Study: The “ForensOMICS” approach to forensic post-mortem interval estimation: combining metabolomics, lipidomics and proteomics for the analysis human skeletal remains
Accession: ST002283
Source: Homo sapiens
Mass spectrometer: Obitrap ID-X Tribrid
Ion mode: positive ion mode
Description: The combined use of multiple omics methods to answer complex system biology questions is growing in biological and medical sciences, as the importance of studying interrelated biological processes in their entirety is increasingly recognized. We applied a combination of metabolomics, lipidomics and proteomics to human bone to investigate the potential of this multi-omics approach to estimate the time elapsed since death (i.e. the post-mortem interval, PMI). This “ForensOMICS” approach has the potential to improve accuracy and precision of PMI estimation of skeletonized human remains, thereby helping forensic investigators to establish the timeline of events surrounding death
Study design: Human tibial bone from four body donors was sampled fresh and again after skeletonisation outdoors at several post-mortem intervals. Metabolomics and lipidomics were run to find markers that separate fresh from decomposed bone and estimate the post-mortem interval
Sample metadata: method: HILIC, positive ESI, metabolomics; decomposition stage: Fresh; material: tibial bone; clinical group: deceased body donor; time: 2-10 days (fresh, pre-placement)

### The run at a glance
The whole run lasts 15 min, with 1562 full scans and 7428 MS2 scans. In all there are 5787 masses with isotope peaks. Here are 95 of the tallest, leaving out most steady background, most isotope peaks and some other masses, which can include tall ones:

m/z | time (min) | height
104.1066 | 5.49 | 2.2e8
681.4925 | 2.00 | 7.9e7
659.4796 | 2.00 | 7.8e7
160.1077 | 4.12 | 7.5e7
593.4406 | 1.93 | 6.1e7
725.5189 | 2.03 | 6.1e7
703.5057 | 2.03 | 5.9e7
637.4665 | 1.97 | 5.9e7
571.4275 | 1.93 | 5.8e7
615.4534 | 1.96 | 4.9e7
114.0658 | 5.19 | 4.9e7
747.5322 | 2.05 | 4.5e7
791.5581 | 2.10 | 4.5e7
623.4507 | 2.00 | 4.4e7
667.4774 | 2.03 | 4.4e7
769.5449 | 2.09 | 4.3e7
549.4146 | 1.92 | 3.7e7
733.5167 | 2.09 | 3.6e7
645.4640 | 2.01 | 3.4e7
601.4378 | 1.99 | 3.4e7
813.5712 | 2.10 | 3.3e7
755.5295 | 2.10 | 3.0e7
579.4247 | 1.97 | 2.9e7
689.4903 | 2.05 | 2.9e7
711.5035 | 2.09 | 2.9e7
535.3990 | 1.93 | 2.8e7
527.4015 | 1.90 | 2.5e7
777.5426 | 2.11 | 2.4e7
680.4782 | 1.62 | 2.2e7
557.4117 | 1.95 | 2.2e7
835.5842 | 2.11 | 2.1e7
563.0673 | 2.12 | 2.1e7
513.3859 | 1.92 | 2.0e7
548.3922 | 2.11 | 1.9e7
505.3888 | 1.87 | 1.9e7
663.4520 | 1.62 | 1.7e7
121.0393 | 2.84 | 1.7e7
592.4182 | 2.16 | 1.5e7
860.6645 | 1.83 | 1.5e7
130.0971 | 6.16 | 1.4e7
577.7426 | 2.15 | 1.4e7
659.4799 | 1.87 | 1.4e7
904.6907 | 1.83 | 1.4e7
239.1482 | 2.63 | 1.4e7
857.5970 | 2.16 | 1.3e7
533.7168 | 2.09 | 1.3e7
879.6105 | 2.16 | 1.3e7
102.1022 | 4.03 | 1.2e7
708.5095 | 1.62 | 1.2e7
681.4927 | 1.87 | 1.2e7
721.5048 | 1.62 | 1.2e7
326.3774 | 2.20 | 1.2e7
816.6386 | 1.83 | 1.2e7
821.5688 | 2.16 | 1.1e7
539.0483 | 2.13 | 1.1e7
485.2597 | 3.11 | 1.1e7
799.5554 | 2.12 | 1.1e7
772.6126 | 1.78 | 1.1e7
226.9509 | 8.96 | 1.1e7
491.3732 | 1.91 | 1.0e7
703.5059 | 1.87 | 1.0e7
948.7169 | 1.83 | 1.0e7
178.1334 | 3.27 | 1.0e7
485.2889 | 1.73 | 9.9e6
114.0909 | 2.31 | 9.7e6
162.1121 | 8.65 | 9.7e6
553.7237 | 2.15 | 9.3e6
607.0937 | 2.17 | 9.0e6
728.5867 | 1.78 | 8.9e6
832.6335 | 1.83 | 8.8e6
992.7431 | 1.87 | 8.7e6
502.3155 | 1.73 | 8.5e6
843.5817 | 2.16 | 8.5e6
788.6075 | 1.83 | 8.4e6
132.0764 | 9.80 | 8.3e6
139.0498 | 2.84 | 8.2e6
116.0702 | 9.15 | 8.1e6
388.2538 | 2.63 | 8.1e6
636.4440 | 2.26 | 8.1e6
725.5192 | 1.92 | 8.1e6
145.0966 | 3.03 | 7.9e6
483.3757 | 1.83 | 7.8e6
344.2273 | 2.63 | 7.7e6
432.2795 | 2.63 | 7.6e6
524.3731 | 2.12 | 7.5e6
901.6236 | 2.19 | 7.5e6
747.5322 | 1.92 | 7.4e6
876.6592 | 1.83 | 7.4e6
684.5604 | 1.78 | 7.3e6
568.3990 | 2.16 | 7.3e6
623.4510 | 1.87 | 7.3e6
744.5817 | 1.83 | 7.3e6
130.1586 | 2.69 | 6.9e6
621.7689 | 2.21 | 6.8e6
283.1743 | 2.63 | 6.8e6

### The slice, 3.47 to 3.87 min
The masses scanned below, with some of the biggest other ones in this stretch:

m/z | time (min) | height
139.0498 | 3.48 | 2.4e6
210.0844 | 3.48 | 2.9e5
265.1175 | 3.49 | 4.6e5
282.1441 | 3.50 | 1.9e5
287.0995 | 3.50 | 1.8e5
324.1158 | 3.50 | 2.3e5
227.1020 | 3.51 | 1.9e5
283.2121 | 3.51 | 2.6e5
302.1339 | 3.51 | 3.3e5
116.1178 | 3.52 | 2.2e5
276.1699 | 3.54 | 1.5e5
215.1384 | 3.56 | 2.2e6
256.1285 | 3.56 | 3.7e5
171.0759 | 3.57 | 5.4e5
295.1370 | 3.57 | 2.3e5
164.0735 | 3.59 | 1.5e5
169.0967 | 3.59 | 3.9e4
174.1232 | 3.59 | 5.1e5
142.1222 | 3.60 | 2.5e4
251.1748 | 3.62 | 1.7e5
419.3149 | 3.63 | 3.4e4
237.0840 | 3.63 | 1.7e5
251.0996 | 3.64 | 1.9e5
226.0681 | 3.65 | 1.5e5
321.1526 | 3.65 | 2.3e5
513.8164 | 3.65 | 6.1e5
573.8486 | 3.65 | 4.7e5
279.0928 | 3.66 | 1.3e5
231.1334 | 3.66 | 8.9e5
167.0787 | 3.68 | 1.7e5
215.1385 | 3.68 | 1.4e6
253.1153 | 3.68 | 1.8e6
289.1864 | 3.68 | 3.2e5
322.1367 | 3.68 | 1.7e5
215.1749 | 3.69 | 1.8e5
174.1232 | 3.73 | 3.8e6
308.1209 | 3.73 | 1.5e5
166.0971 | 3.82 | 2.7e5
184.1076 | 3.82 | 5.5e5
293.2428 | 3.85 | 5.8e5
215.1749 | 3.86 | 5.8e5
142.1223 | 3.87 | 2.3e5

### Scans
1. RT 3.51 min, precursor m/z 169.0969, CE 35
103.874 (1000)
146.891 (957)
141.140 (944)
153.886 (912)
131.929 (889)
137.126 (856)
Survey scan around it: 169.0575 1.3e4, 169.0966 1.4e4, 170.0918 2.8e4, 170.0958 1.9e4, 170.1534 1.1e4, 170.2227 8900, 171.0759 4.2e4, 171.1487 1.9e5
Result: Tentative composition C8H13N2O2+. Much of the strong signal is not assigned to this ion.

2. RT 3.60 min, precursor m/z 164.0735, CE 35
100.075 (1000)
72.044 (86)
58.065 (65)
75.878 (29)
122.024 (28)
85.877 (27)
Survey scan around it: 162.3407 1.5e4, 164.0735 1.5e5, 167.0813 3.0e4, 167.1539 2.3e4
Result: The ion is C6H14NO2S+. (p = 0.99).
Peak assignments:
- 58.065 C3H8N+
- 72.044 C3H6NO+
- 100.075 C5H10NO+

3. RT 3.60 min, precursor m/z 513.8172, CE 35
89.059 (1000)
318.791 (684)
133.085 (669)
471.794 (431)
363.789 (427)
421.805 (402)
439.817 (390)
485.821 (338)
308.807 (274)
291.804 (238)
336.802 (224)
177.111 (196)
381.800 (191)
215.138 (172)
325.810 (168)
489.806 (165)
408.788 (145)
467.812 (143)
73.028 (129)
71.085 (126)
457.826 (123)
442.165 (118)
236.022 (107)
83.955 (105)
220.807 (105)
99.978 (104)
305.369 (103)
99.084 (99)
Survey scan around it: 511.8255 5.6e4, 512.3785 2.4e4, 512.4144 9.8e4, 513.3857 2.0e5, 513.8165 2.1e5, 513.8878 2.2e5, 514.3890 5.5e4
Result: Reads as inorganic or metal-containing ion. (p = 0.80) The spectrum may be mixed.

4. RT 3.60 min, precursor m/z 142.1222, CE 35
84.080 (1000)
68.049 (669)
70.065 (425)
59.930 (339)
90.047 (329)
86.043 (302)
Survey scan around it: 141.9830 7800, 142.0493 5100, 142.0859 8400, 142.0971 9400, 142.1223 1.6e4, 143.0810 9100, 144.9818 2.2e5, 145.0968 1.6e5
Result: Likely formula C8H15NO ([M+H]+, ion C8H16NO+). (p = 0.74) The spectrum may be mixed.
Peak assignments:
- 68.049 C4H6N+
- 70.065 C4H8N+
- 84.080 C5H10N+
Possible structures for C8H15NO [M+H]+ (probability):
- Hygrine, CC(=O)CC1CCCN1C: 0.44
- Pelletierine, CC(=O)CC1CCCCN1: 0.08
- CC(O)CN1C=CCCC1 (in silico): 0.03
- none of these: 0.45

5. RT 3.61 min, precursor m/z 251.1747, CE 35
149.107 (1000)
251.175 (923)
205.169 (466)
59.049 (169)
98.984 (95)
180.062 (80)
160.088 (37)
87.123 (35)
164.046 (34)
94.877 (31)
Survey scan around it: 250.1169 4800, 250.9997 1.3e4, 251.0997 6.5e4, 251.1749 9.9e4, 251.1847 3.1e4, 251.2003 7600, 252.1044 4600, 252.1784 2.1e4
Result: Likely formula C14H22N2O2 ([M+H]+, ion C14H23N2O2+). (p = 0.78) The spectrum may be mixed.
Peak assignments:
- 59.049 C3H7O+
- 149.107 C9H13N2+
- 205.169 C13H21N2+
- 251.175 precursor

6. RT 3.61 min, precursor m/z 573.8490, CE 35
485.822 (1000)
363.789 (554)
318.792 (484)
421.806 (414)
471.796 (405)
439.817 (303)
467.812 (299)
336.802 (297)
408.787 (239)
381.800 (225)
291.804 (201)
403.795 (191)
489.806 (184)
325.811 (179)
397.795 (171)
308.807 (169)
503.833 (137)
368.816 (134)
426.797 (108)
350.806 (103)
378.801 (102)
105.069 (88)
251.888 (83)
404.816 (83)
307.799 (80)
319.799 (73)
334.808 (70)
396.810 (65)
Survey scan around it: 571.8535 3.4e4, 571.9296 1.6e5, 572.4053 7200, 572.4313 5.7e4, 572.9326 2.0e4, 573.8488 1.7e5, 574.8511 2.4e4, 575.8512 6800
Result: Reads as inorganic or metal-containing ion. (p = 0.80)

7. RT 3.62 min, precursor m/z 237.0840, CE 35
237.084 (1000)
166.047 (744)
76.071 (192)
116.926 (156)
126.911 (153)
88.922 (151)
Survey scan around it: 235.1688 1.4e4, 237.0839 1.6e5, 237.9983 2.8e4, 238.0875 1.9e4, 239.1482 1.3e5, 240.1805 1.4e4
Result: Tentative composition C9H14N2NaO4+. This scan alone may not settle the call. (p = 0.82).
Peak assignments:
- 166.047 C6H9NNaO3+
- 237.084 precursor

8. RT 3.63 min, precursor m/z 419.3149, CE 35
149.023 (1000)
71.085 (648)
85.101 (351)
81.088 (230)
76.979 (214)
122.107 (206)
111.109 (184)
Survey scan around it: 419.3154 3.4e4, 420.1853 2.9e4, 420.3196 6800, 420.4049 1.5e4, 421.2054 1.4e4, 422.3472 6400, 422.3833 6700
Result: Likely Diisononyl phthalate, CC(C)CCCCCCOC(=O)c1ccccc1C(=O)OCCCCCCC(C)C or a close isomer (C26H42O4, [M+H]+). (p = 0.80). Class: Benzene and substituted derivatives.
Peak assignments:
- 71.085 C5H11+
- 85.101 C6H13+
- 149.023 C8H5O3+
Possible structures for C26H42O4 [M+H]+ (probability):
- Diisononyl phthalate, CC(C)CCCCCCOC(=O)c1ccccc1C(=O)OCCCCCCC(C)C: 0.20
- Bis(3,5,5-trimethylhexyl) phthalate, CC(CCOC(=O)c1ccccc1C(=O)OCCC(C)CC(C)(C)C)CC(C)(C)C: 0.09
- bis(2,4-dimethylheptyl) benzene-1,2-dicarboxylate, CCCC(C)CC(C)COC(=O)c1ccccc1C(=O)OCC(C)CC(C)CCC: 0.05
- Dinonyl phthalate, CCCCCCCCCOC(=O)c1ccccc1C(=O)OCCCCCCCCC: 0.04
- none of these: 0.62

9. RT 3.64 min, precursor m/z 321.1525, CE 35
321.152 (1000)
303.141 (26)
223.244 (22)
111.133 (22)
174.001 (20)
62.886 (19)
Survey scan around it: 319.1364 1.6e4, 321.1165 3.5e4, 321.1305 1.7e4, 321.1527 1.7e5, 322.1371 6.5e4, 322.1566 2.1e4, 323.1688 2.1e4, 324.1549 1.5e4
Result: The ion is C13H22N4NaO4+. This ion alone may not settle the call.

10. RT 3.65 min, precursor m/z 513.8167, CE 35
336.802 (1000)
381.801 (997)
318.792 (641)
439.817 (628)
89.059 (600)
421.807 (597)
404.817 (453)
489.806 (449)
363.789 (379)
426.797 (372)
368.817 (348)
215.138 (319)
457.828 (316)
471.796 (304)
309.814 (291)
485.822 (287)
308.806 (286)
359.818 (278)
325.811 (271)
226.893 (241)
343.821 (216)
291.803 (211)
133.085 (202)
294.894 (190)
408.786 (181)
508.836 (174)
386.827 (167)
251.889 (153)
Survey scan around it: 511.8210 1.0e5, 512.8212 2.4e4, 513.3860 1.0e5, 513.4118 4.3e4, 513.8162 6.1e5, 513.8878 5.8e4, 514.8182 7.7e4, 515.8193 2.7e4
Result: Reads as inorganic or metal-containing ion. (p = 0.80)

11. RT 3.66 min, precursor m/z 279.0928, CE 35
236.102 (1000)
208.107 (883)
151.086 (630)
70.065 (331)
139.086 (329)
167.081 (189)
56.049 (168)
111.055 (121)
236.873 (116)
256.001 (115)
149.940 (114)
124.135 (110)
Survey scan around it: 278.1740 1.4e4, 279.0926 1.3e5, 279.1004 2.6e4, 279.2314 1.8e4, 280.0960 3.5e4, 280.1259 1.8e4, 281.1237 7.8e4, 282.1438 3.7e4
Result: No annotation.

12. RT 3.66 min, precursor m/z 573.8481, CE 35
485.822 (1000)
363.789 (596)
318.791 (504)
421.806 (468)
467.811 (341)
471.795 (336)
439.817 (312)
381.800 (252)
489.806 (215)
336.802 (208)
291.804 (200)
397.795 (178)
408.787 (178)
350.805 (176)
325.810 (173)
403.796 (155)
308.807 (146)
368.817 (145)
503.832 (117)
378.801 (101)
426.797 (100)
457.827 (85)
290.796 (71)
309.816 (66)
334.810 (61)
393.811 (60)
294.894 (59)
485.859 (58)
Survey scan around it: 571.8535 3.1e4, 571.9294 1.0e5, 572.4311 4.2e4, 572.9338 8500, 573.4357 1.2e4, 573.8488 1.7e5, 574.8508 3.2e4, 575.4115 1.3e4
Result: Reads as inorganic or metal-containing ion. (p = 0.80)

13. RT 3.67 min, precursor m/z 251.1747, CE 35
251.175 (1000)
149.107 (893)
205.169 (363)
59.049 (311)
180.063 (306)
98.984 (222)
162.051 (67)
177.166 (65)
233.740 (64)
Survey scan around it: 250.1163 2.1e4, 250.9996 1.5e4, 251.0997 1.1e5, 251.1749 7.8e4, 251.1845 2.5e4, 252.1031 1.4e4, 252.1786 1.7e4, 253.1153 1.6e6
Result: Likely formula C14H22N2O2 ([M+H]+, ion C14H23N2O2+). (p = 0.77) The spectrum may be mixed.
Peak assignments:
- 59.049 C3H7O+
- 149.107 C9H13N2+
- 205.169 C13H21N2+
- 251.175 precursor

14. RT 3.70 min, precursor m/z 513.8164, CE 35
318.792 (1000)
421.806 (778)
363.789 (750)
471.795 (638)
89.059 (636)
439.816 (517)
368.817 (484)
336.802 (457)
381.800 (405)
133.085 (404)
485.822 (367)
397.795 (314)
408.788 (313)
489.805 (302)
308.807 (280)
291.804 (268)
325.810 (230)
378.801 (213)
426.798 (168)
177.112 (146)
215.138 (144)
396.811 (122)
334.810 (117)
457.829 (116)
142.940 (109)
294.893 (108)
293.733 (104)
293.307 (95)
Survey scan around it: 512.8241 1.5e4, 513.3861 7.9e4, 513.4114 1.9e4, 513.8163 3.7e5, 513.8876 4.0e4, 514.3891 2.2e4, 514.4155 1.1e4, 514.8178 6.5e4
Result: Reads as inorganic or metal-containing ion. (p = 0.80)

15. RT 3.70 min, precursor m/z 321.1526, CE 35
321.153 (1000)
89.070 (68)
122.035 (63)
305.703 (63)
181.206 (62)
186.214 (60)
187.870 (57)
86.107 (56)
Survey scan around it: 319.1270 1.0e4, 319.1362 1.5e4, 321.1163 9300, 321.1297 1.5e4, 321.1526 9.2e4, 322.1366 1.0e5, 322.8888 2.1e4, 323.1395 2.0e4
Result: The ion is C13H22N4NaO4+. This ion alone may not settle the call.

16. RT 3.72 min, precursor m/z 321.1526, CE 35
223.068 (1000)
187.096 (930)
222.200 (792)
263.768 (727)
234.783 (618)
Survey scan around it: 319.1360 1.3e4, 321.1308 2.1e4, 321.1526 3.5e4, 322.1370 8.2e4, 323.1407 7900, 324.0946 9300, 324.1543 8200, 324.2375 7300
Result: The ion is C13H22N4NaO4+. This ion alone may not settle the call. Much of the strong signal is not assigned to this ion.

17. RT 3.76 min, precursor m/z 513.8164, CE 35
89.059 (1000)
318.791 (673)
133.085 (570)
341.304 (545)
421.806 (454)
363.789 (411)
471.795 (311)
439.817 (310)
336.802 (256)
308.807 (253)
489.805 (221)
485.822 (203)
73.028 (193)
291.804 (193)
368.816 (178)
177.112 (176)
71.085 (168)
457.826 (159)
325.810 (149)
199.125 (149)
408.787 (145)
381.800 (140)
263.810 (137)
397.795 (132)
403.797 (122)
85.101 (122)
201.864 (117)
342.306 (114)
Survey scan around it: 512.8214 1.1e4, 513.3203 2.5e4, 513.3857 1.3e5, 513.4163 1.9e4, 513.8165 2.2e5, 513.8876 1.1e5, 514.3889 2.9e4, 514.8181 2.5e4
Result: Reads as inorganic or metal-containing ion. (p = 0.80) The spectrum may be mixed.

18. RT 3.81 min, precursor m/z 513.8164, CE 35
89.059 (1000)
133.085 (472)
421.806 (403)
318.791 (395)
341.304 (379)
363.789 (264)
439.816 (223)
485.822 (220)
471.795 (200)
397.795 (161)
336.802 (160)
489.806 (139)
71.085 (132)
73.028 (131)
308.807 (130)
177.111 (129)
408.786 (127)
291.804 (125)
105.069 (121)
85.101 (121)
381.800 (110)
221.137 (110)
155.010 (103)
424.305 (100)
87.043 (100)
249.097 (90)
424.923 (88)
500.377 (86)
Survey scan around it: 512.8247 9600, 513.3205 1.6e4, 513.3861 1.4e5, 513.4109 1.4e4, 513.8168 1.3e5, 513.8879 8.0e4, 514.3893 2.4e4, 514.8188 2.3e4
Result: Reads as inorganic or metal-containing ion. (p = 0.80) The spectrum may be mixed.

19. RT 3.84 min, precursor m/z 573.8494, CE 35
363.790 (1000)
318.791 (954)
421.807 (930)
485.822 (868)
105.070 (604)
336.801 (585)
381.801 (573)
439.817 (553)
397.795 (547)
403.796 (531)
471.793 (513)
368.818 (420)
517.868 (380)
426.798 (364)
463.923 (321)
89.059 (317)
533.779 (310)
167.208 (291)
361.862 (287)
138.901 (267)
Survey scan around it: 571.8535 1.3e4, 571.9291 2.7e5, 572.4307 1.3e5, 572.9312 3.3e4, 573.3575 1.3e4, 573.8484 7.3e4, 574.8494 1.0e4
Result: Reads as inorganic or metal-containing ion. (p = 0.80)

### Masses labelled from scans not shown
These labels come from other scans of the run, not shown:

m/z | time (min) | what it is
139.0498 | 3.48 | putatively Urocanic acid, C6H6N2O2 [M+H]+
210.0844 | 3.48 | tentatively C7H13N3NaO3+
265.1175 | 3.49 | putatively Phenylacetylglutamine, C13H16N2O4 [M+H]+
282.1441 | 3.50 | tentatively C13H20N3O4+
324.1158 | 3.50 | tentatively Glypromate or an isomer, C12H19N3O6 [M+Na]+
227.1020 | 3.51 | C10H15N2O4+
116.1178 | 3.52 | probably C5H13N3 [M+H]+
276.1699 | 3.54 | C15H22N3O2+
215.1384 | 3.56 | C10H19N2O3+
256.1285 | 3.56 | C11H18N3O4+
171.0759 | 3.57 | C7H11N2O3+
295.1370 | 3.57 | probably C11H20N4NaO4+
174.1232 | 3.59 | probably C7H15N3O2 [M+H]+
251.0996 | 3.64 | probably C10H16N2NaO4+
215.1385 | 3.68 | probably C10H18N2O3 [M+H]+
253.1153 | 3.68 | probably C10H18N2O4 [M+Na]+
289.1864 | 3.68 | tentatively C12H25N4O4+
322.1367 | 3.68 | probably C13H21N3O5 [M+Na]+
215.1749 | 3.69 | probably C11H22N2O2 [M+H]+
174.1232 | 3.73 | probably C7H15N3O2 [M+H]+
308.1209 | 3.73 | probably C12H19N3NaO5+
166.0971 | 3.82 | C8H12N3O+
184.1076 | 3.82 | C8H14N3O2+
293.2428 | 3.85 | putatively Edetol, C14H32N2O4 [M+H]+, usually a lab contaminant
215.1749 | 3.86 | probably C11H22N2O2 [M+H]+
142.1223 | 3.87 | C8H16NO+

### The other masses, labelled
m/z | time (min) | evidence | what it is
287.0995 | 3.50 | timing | probably [M+Na]+ of the molecule that gives 265.1175 (putatively Phenylacetylglutamine)
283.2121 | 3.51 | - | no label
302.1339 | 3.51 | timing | probably [M+H]+ of the molecule that gives 324.1158 (tentatively Glypromate or an isomer)
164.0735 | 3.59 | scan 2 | C6H14NO2S+
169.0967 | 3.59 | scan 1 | tentatively C8H13N2O2+ (the spectrum may be mixed)
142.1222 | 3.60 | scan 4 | probably C8H15NO [M+H]+ (the spectrum may be mixed)
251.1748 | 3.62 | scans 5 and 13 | probably C14H22N2O2 [M+H]+ (the spectrum may be mixed)
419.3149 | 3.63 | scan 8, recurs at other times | likely Diisononyl phthalate or an isomer, C26H42O4 [M+H]+, usually a lab contaminant (perhaps background, or a peak's tail)
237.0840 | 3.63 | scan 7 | tentatively C9H14N2NaO4+
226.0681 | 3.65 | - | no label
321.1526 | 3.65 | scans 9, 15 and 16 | probably C13H22N4NaO4+
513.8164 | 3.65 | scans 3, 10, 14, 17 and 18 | probably an inorganic or metal-containing ion
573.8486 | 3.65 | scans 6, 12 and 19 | probably an inorganic or metal-containing ion
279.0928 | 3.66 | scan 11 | no label
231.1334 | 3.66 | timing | probably [M+H]+ of the molecule that gives 253.1153 (C10H18N2O4)
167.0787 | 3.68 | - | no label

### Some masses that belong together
- At 3.49 min, 2 masses probably come from one molecule, putatively Phenylacetylglutamine (C13H16N2O4): 265.1175 [M+H]+ and 287.0995 [M+Na]+.
- At 3.50 min, 2 masses probably come from one molecule, tentatively Glypromate or an isomer (C12H19N3O6): 324.1158 [M+Na]+ and 302.1339 [M+H]+.
- At 3.68 min, 2 masses probably come from one molecule, C10H18N2O4: 253.1153 [M+Na]+ and 231.1334 [M+H]+.